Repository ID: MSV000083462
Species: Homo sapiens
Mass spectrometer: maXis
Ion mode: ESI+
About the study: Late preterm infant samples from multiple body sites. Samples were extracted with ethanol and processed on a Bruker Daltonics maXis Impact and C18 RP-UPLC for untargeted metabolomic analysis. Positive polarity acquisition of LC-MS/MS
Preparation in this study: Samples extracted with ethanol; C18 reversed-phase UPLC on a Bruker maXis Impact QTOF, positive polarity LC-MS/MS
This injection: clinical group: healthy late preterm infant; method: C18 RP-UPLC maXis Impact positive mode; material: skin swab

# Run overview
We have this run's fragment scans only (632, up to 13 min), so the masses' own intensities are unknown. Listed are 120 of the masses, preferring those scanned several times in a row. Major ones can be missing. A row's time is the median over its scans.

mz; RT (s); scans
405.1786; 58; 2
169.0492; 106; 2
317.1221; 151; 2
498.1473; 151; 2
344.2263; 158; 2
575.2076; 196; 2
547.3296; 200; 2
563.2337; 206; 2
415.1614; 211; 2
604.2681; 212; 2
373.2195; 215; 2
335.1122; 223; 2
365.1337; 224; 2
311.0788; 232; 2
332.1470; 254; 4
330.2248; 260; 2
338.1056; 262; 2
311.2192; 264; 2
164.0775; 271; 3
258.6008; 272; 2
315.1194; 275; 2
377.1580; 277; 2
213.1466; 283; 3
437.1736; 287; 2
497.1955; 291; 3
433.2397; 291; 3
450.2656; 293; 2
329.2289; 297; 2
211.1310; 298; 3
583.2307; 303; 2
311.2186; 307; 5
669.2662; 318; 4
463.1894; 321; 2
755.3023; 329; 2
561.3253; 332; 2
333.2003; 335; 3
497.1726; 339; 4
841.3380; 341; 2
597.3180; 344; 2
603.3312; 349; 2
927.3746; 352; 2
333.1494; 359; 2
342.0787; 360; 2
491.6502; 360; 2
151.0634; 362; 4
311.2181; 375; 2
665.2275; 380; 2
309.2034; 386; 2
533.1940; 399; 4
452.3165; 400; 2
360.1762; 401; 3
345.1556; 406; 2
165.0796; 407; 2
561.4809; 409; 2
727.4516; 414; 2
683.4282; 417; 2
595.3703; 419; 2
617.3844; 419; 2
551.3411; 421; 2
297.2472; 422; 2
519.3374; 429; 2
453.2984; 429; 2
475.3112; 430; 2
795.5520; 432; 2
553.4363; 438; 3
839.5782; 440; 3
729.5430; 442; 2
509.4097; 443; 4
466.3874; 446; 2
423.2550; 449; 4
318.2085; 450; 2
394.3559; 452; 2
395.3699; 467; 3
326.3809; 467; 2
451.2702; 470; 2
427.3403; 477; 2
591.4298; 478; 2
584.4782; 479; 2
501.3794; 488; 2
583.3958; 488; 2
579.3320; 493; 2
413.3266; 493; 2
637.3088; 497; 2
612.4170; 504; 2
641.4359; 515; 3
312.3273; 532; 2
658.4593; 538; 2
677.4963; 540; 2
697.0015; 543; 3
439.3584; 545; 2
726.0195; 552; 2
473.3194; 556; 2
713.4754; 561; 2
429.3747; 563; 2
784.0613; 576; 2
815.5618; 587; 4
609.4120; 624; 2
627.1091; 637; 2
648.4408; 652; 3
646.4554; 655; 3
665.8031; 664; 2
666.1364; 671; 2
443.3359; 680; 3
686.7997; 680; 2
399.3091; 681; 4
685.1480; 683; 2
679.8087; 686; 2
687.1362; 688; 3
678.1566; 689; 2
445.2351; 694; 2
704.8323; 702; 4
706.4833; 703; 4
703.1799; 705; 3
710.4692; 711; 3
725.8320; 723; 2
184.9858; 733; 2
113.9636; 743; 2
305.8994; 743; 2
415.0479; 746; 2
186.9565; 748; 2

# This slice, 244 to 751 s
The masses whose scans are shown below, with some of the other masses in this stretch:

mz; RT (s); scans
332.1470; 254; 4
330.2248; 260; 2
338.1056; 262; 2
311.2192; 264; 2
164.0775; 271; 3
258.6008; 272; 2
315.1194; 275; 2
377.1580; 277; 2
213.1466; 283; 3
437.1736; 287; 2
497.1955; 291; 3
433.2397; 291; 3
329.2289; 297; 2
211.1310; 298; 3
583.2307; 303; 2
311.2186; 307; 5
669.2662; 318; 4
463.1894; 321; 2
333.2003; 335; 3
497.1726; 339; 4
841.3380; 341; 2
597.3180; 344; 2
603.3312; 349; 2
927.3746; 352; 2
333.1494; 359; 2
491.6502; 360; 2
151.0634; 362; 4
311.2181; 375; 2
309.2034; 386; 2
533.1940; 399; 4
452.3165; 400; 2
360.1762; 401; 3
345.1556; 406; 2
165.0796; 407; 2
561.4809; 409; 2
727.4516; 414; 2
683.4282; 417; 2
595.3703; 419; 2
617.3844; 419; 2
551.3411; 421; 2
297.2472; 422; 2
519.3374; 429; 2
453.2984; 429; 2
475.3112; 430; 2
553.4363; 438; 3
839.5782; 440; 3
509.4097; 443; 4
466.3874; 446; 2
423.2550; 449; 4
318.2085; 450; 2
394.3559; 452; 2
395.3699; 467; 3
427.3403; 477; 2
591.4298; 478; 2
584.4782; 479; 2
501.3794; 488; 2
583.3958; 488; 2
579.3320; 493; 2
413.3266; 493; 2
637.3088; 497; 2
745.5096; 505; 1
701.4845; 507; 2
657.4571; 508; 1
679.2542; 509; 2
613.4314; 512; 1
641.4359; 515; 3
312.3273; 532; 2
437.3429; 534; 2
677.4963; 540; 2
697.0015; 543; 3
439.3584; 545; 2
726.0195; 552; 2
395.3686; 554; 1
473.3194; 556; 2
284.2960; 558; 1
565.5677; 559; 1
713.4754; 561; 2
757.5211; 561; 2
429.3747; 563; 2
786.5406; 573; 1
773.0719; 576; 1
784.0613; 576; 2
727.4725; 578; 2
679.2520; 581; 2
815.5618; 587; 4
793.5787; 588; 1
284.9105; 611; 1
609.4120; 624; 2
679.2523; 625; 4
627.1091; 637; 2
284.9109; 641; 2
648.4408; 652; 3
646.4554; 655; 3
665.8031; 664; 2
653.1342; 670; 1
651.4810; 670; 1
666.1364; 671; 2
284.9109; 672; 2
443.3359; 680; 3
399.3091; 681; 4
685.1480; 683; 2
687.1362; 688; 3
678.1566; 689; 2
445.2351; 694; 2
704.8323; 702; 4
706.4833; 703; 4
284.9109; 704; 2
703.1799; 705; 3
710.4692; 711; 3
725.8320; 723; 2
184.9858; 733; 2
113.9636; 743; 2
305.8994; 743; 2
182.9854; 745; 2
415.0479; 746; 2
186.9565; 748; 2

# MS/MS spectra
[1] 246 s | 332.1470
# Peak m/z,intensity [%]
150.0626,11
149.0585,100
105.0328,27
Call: Best structure, with high confidence: Diethylene glycol dibenzoate, O=C(OCCOCCOC(=O)c1ccccc1)c1ccccc1 (C18H18O5, [M+NH4]+). (p = 0.97).
Chance of each structure for C18H18O5 [M+NH4]+:
97% Diethylene glycol dibenzoate, O=C(OCCOCCOC(=O)c1ccccc1)c1ccccc1
3% other
Peak formulas, by exact mass:
105.0328 C7H5O+ benzoyl
149.0585 C9H9O2+ (piece *CCOC(=O)c1ccccc1)

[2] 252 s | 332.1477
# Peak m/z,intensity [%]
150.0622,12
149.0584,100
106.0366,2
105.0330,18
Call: Best structure, with high confidence: Diethylene glycol dibenzoate, O=C(OCCOCCOC(=O)c1ccccc1)c1ccccc1 (C18H18O5, [M+NH4]+). (p = 0.97).
Chance of each structure for C18H18O5 [M+NH4]+:
97% Diethylene glycol dibenzoate, O=C(OCCOCCOC(=O)c1ccccc1)c1ccccc1
3% other
Peak formulas, by exact mass:
105.0330 C7H5O+ benzoyl
149.0584 C9H9O2+ (piece *CCOC(=O)c1ccccc1)

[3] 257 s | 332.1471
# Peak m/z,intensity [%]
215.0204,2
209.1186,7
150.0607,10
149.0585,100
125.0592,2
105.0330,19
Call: Best structure, with high confidence: Diethylene glycol dibenzoate, O=C(OCCOCCOC(=O)c1ccccc1)c1ccccc1 (C18H18O5, [M+NH4]+). (p = 0.97).
Chance of each structure for C18H18O5 [M+NH4]+:
97% Diethylene glycol dibenzoate, O=C(OCCOCCOC(=O)c1ccccc1)c1ccccc1
3% other
Peak formulas, by exact mass:
105.0330 C7H5O+ benzoyl
149.0585 C9H9O2+ (piece *CCOC(=O)c1ccccc1)
209.1186 C12H17O3+

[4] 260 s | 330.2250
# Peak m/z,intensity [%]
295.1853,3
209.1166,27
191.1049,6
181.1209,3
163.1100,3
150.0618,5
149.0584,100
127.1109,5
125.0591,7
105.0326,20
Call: Likely formula C17H28O5 ([M+NH4]+, ion C17H32NO5+). A better scan would help confirm this. (p = 0.76).
Peak formulas, by exact mass:
105.0326 C7H5O+
125.0591 C7H9O2+
127.1109 C8H15O+
149.0584 C9H9O2+

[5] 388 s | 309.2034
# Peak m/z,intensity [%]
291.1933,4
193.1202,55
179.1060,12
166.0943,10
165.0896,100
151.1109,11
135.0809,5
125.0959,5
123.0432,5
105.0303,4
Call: Likely formula C18H28O4 ([M+H]+, ion C18H29O4+). (p = 0.96).
Peak formulas, by exact mass:
123.0432 C7H7O2+
125.0959 C8H13O+
135.0809 C9H11O+
151.1109 C10H15O+
165.0896 C10H13O2+
179.1060 C11H15O2+
291.1933 C18H27O3+ loss of H2O

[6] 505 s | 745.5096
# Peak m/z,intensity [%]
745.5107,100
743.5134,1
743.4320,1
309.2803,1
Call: Composition C38H74NaO12+; not identified further. Another ion of the same compound would help confirm this.

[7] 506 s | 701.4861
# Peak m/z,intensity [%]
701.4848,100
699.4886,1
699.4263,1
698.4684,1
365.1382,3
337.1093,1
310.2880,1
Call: Best ion formula, uncertain: C36H70NaO11+. A better scan would help confirm this.

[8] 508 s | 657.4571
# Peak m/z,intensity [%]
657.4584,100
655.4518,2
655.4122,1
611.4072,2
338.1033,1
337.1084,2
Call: Composition C34H66NaO10+; not identified further. Another ion of the same compound would help confirm this.

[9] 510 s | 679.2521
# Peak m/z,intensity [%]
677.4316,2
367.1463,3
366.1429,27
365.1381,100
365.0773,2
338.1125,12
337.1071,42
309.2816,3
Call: Candidate ion formulas, none certain: C40H39O10+ 0.13. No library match.

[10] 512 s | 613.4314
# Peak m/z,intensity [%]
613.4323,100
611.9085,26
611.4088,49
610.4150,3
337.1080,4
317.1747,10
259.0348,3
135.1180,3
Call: Best ion formula, uncertain: C32H62NaO9+. Another ion of the same compound would help confirm this.

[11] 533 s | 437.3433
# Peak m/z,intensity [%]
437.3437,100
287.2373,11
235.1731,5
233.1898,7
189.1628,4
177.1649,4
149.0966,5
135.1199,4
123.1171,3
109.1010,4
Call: Composition C30H45O2+; not identified further. (p = 0.98). Class: Prenol lipids. A better scan would help confirm this.
Chance of each structure for C30H44O2 [M+H]+:
5% CC1CCC2(C)CCC3(C)C(=CC(=O)C4C5(C)C=CC(=O)C(C)(C)C5CCC43C)C2C1C (in silico)
5% CC1(C)CCC2(C)CCC3(C)C(=CC(=O)C4C5(C)C=CC(=O)C(C)(C)C5CCC43C)C2C1 (in silico)
90% other
Peak formulas, by exact mass:
109.1010 C8H13+
123.1171 C9H15+
149.0966 C10H13O+
177.1649 C13H21+
189.1628 C14H21+
233.1898 C16H25O+
287.2373 C20H31O+
437.3437 C30H45O2+ (precursor)

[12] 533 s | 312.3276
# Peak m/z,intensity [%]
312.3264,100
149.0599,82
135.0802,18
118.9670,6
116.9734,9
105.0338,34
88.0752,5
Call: Composition C20H42NO+; not identified further. A better scan would help confirm this.

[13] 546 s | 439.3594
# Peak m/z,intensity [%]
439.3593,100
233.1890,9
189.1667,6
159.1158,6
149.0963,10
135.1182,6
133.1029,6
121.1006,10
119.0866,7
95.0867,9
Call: Composition C30H47O2+; not identified further. (p = 0.95).
Peak formulas, by exact mass:
95.0867 C7H11+
119.0866 C9H11+
121.1006 C9H13+
133.1029 C10H13+
135.1182 C10H15+
149.0963 C10H13O+
159.1158 C12H15+
233.1890 C16H25O+
439.3593 C30H47O2+ (precursor)

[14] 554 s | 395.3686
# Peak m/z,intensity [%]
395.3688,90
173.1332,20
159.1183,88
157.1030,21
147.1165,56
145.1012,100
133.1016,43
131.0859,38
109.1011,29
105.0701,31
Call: Likely formula C29H50O2 ([M+H-2H2O]+, ion C29H47+). (p = 0.90). Class: Steroids and steroid derivatives.
Peak formulas, by exact mass:
105.0701 C8H9+
109.1011 C8H13+
131.0859 C10H11+
133.1016 C10H13+
145.1012 C11H13+
147.1165 C11H15+
157.1030 C12H13+
159.1183 C12H15+
173.1332 C13H17+
395.3688 C29H47+ (precursor)

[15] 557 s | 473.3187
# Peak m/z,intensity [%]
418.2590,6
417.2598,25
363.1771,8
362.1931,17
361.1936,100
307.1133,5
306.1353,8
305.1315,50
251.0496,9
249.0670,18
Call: Likely formula C29H45O3P ([M+H]+, ion C29H46O3P+). (p = 0.93).
Chance of each structure for C29H45O3P [M+H]+:
25% CC(C)(C)c1ccc(OP(C)(=O)Oc2ccc(C(C)(C)C)cc2C(C)(C)C)c(C(C)(C)C)c1
14% bis(2,4-ditert-butylphenyl) methyl phosphite, COP(Oc1ccc(C(C)(C)C)cc1C(C)(C)C)Oc1ccc(C(C)(C)C)cc1C(C)(C)C
11% Cc1cc(C(C)(C)C)c(OP(O)Oc2ccc(C(C)(C)C)cc2C(C)(C)C)c(C(C)(C)C)c1
50% other
Peak formulas, by exact mass:
249.0670 C13H14O3P+
305.1315 C17H22O3P+
361.1936 C21H30O3P+
417.2598 C25H38O3P+ loss of C4H8

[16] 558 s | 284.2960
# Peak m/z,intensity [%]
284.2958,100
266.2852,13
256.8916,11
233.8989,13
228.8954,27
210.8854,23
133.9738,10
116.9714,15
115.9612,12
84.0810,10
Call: Composition C18H38NO+; not identified further. May be an in-source fragment.

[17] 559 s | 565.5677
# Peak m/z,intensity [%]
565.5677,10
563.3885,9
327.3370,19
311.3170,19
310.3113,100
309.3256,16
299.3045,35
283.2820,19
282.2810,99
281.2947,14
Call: [M+H]+ of C36H72N2O2; probably N-[2-(hexadecanoylamino)ethyl]octadecanamide, CCCCCCCCCCCCCCCCCC(=O)NCCNC(=O)CCCCCCCCCCCCCCC or a near isomer. (p = 0.73).
Peak formulas, by exact mass:
281.2947 C18H37N2+
282.2810 C18H36NO+
299.3045 C18H39N2O+
309.3256 C20H41N2+
310.3113 C20H40NO+
327.3370 C20H43N2O+
565.5677 C36H73N2O2+ (precursor)

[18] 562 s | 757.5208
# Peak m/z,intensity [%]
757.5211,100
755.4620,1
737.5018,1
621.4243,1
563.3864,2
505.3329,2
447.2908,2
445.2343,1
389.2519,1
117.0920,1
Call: Best ion formula, uncertain: C42H75N2NaO6P+. Another ion of the same compound would help confirm this. (p = 0.78).
Peak formulas, by exact mass:
117.0920 C6H13O2+
757.5211 C42H75N2NaO6P+ (precursor)

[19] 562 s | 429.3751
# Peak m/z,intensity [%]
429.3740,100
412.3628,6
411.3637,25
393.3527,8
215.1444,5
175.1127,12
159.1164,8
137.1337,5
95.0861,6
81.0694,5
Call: Likely formula C29H48O2 ([M+H]+, ion C29H49O2+). (p = 0.77).
Chance of each structure for C29H48O2 [M+H]+:
12% CCC(CCC(C)C1CCC2C3C(=O)C=C4CC(O)CCC4(C)C3CCC12C)C(C)C
8% CCC(CCC(C)C1CCC2C3C(C=O)=C4CC(O)CCC4(C)C3CCC12C)C(C)C
4% Stigmastane-3,6-dione, CCC(CCC(C)C1CCC2C3CC(=O)C4CC(=O)CCC4(C)C3CCC12C)C(C)C
76% other
Peak formulas, by exact mass:
81.0694 C6H9+
95.0861 C7H11+
137.1337 C10H17+
159.1164 C12H15+
175.1127 C12H15O+
215.1444 C15H19O+
393.3527 C29H45+ loss of 2 H2O
411.3637 C29H47O+ loss of H2O
429.3740 C29H49O2+ (precursor)

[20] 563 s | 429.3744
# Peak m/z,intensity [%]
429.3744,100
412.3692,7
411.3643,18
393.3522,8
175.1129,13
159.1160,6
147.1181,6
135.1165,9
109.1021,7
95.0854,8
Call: [M+H]+ of C29H48O2; a weak lead is CCC(CCC(C)C1CCC2C3C(=O)C=C4CC(O)CCC4(C)C3CCC12C)C(C)C or something close to it. (p = 0.51). Class: Steroids and steroid derivatives.
Chance of each structure for C29H48O2 [M+H]+:
35% CCC(CCC(C)C1CCC2C3C(=O)C=C4CC(O)CCC4(C)C3CCC12C)C(C)C
7% CCC(CCC(C)C1CCC2C3C(C=O)=C4CC(O)CCC4(C)C3CCC12C)C(C)C
5% Stigmastane-3,6-dione, CCC(CCC(C)C1CCC2C3CC(=O)C4CC(=O)CCC4(C)C3CCC12C)C(C)C
53% other
Peak formulas, by exact mass:
95.0854 C7H11+
109.1021 C8H13+
135.1165 C10H15+
147.1181 C11H15+
159.1160 C12H15+
175.1129 C12H15O+
393.3522 C29H45+ loss of 2 H2O
411.3643 C29H47O+ loss of H2O
429.3744 C29H49O2+ (precursor)

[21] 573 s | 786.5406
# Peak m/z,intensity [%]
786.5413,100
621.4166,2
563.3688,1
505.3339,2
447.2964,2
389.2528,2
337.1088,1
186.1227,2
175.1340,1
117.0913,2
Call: Best ion formula, uncertain: C44H78NNaO7P+. Another ion of the same compound would help confirm this.

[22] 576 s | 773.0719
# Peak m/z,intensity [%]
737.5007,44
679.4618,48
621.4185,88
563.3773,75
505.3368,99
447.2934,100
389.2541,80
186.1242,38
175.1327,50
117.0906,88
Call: No formula scored well. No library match.

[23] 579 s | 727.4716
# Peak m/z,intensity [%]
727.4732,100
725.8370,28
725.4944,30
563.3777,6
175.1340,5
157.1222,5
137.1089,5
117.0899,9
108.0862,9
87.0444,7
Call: Best ion formula, uncertain: C38H73KO8P+. Another ion of the same compound would help confirm this.

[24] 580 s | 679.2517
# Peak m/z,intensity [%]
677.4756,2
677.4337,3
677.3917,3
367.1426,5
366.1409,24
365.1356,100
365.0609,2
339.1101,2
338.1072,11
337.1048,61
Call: Candidate ion formulas, none certain: C40H39O10+ 0.15. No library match.

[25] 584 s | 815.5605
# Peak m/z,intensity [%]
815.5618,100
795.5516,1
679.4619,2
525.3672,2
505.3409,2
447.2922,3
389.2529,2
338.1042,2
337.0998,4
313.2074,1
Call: Best ion formula, uncertain: C46H81NaO8P+. Another ion of the same compound would help confirm this. (p = 0.77)

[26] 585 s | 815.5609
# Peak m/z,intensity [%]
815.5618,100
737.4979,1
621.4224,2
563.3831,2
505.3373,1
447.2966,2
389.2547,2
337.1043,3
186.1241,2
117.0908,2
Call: Best ion formula, uncertain: C46H81NaO8P+. Another ion of the same compound would help confirm this. (p = 0.69).
Peak formulas, by exact mass:
117.0908 C6H13O2+
505.3373 C28H51NaO4P+
815.5618 C46H81NaO8P+ (precursor)

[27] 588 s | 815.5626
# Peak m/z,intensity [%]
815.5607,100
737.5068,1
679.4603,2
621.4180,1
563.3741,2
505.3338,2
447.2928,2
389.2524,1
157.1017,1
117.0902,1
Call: Best ion formula, uncertain: C46H81NaO8P+. Another ion of the same compound would help confirm this. (p = 0.65).
Peak formulas, by exact mass:
117.0902 C6H13O2+
157.1017 C12H13+
737.5068 C40H75NaO8P+ loss of C6H6
815.5607 C46H81NaO8P+ (precursor)

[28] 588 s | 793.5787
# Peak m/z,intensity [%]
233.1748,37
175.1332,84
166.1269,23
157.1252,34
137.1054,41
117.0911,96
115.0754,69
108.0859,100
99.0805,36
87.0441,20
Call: Best ion formula, uncertain: C46H82O8P+. Another ion of the same compound would help confirm this. (p = 0.64).
Peak formulas, by exact mass:
87.0441 C4H7O2+
99.0805 C6H11O+
115.0754 C6H11O2+
117.0911 C6H13O2+
175.1332 C9H19O3+
233.1748 C12H25O4+

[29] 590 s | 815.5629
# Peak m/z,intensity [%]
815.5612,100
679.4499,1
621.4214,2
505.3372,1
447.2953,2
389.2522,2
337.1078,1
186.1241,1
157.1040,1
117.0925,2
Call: Best ion formula, uncertain: C46H81NaO8P+. Another ion of the same compound would help confirm this.

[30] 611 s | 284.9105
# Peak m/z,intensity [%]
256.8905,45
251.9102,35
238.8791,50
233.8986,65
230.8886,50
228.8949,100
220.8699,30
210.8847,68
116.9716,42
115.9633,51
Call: Reads as inorganic or metal-containing ion. (p = 0.80)

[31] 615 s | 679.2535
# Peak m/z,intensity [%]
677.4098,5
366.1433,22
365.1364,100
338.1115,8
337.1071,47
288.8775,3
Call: Candidate ion formulas, none certain: C40H39O10+ 0.12; C38H40NaO10+ 0.10. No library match.

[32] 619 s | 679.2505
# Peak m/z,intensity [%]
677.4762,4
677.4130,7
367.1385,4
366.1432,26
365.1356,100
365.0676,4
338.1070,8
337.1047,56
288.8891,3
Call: Candidate ion formulas, none certain: C29H43O18+ 0.08. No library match.

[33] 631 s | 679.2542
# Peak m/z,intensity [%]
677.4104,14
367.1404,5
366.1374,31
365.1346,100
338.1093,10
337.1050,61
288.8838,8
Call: Candidate ion formulas, none certain: C40H39O10+ 0.29. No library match.

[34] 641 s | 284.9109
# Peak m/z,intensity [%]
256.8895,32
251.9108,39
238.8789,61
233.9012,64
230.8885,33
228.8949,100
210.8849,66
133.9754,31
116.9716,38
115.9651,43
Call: Reads as inorganic or metal-containing ion. (p = 0.80)

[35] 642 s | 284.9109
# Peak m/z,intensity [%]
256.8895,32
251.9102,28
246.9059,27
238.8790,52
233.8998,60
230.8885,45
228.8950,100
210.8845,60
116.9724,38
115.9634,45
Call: Reads as inorganic or metal-containing ion. (p = 0.80)

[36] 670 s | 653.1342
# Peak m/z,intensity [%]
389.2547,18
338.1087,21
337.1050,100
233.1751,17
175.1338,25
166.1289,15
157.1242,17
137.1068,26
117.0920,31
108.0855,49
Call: Small ions: 157.1242 C9H17O2+. No formula scored well. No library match.

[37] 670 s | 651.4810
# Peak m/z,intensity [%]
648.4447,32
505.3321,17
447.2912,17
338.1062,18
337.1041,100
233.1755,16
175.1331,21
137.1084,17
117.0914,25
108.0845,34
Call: Small ions: 137.1084 C8H13N2+. No formula scored well. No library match.

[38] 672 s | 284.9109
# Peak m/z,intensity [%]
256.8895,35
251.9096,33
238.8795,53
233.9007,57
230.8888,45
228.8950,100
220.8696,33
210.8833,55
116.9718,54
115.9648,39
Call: Reads as inorganic or metal-containing ion. (p = 0.80)

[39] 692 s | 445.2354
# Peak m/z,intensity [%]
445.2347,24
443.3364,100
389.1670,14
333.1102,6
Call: Composition C20H39NaO7P+; not identified further. Another ion of the same compound would help confirm this. Some main peaks are unassigned, so the spectrum may be mixed.

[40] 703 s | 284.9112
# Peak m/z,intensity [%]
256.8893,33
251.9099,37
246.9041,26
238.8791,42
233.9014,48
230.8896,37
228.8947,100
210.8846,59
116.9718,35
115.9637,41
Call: Reads as inorganic or metal-containing ion. (p = 0.80)

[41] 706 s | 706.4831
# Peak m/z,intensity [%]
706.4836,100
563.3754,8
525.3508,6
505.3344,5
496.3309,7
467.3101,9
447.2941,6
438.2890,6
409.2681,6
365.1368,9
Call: Candidate ion formulas, none certain: C40H69NO7P+ 0.21. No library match.

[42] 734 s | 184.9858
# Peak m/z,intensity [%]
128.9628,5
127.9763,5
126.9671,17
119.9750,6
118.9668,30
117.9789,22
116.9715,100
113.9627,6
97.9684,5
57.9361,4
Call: Reads as inorganic or metal-containing ion. (p = 0.80)

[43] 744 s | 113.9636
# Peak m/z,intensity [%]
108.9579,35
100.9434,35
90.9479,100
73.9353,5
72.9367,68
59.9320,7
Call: Reads as inorganic or metal-containing ion. (p = 0.80)

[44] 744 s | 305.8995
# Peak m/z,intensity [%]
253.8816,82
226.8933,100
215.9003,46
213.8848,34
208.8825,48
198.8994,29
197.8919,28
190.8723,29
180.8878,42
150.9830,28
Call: Reads as inorganic or metal-containing ion. (p = 0.80)

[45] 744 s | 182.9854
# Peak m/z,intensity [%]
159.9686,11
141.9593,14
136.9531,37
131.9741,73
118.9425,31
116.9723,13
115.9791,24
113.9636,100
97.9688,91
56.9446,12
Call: Reads as inorganic or metal-containing ion. (p = 0.80)

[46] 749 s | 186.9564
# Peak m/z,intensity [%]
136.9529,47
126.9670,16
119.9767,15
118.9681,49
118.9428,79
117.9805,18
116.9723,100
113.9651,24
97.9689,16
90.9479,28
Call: Reads as inorganic or metal-containing ion. (p = 0.80)

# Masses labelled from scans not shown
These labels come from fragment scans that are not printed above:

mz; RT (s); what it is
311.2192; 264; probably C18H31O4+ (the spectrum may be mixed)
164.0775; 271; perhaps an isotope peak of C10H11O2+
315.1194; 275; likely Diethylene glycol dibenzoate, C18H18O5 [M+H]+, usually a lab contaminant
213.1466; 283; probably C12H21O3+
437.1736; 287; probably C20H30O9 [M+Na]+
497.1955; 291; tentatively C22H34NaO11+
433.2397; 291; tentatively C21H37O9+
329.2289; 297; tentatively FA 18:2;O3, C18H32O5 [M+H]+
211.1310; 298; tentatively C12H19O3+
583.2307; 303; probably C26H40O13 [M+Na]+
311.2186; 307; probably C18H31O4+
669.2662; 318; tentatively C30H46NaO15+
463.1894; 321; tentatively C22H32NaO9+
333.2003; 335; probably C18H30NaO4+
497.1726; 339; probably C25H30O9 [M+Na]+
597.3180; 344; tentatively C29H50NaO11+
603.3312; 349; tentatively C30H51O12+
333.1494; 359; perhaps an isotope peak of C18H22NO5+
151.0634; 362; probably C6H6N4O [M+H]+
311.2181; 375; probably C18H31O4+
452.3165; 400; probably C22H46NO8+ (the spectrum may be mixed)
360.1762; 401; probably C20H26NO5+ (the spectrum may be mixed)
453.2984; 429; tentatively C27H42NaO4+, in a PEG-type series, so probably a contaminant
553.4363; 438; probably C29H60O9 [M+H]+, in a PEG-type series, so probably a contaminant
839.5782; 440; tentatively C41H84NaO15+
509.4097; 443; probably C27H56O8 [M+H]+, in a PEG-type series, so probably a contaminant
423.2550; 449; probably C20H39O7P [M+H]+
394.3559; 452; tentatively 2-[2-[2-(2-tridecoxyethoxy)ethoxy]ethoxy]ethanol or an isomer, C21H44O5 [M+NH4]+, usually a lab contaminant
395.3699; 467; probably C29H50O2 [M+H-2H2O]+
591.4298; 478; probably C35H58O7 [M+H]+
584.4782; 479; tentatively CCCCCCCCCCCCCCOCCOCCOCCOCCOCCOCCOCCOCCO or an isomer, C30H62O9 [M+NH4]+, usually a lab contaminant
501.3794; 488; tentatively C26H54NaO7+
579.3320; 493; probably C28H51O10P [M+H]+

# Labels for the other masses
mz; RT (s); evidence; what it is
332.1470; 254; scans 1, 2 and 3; Diethylene glycol dibenzoate, C18H18O5 [M+NH4]+, usually a lab contaminant
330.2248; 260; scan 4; probably C17H28O5 [M+NH4]+
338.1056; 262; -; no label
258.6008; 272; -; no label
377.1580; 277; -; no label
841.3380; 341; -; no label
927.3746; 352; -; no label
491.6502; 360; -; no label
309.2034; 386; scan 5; probably C18H28O4 [M+H]+
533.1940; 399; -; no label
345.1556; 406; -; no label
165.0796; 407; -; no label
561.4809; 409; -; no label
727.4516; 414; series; likely a PEG-type polymer or detergent, one of a series with steps of C2H4O
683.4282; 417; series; likely a PEG-type polymer or detergent, one of a series with steps of C2H4O
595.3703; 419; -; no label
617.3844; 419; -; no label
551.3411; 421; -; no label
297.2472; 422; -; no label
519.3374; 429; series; likely a PEG-type polymer or detergent, one of a series with steps of C2H4O
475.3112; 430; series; likely a PEG-type polymer or detergent, one of a series with steps of C2H4O
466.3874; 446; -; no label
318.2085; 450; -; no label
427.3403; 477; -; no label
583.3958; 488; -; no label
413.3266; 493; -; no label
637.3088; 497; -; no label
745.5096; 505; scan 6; probably C38H74NaO12+
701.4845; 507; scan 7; tentatively C36H70NaO11+
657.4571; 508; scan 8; probably C34H66NaO10+
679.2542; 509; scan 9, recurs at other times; no label (perhaps background, or a peak's tail)
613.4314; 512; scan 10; tentatively C32H62NaO9+
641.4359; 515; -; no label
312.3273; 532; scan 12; probably C20H42NO+
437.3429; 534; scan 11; probably C30H45O2+
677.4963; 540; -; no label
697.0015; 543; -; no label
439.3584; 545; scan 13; C30H47O2+
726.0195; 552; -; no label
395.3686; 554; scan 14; probably C29H50O2 [M+H-2H2O]+
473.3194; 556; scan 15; probably C29H45O3P [M+H]+
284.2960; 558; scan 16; probably C18H38NO+
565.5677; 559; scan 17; likely N-[2-(hexadecanoylamino)ethyl]octadecanamide or an isomer, C36H72N2O2 [M+H]+, usually a lab contaminant
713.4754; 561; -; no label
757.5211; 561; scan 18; tentatively C42H75N2NaO6P+
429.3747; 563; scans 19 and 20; tentatively CCC(CCC(C)C1CCC2C3C(=O)C=C4CC(O)CCC4(C)C3CCC12C)C(C)C or an isomer, C29H48O2 [M+H]+
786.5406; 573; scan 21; tentatively C44H78NNaO7P+
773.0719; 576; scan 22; no label
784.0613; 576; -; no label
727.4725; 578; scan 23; tentatively C38H73KO8P+
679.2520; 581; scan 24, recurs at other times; no label (perhaps background, or a peak's tail)
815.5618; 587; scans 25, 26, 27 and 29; tentatively C46H81NaO8P+
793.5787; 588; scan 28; tentatively C46H82O8P+
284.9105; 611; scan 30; probably an inorganic or metal-containing ion
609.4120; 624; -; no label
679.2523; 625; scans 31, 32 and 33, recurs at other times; no label (perhaps background, or a peak's tail)
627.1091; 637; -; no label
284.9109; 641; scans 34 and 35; probably an inorganic or metal-containing ion
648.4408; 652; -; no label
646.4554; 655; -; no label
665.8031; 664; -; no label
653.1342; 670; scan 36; no label
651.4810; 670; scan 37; no label
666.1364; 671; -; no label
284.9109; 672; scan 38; probably an inorganic or metal-containing ion
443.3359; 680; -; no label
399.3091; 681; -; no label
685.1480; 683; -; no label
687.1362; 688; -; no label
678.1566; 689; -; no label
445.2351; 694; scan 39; probably C20H39NaO7P+ (the spectrum may be mixed)
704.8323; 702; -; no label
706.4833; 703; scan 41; no label
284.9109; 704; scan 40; probably an inorganic or metal-containing ion
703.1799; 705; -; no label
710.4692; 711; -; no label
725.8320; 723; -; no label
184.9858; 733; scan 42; probably an inorganic or metal-containing ion
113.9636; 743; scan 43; probably an inorganic or metal-containing ion
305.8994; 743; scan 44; probably an inorganic or metal-containing ion
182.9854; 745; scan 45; probably an inorganic or metal-containing ion
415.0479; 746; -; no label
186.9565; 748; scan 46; probably an inorganic or metal-containing ion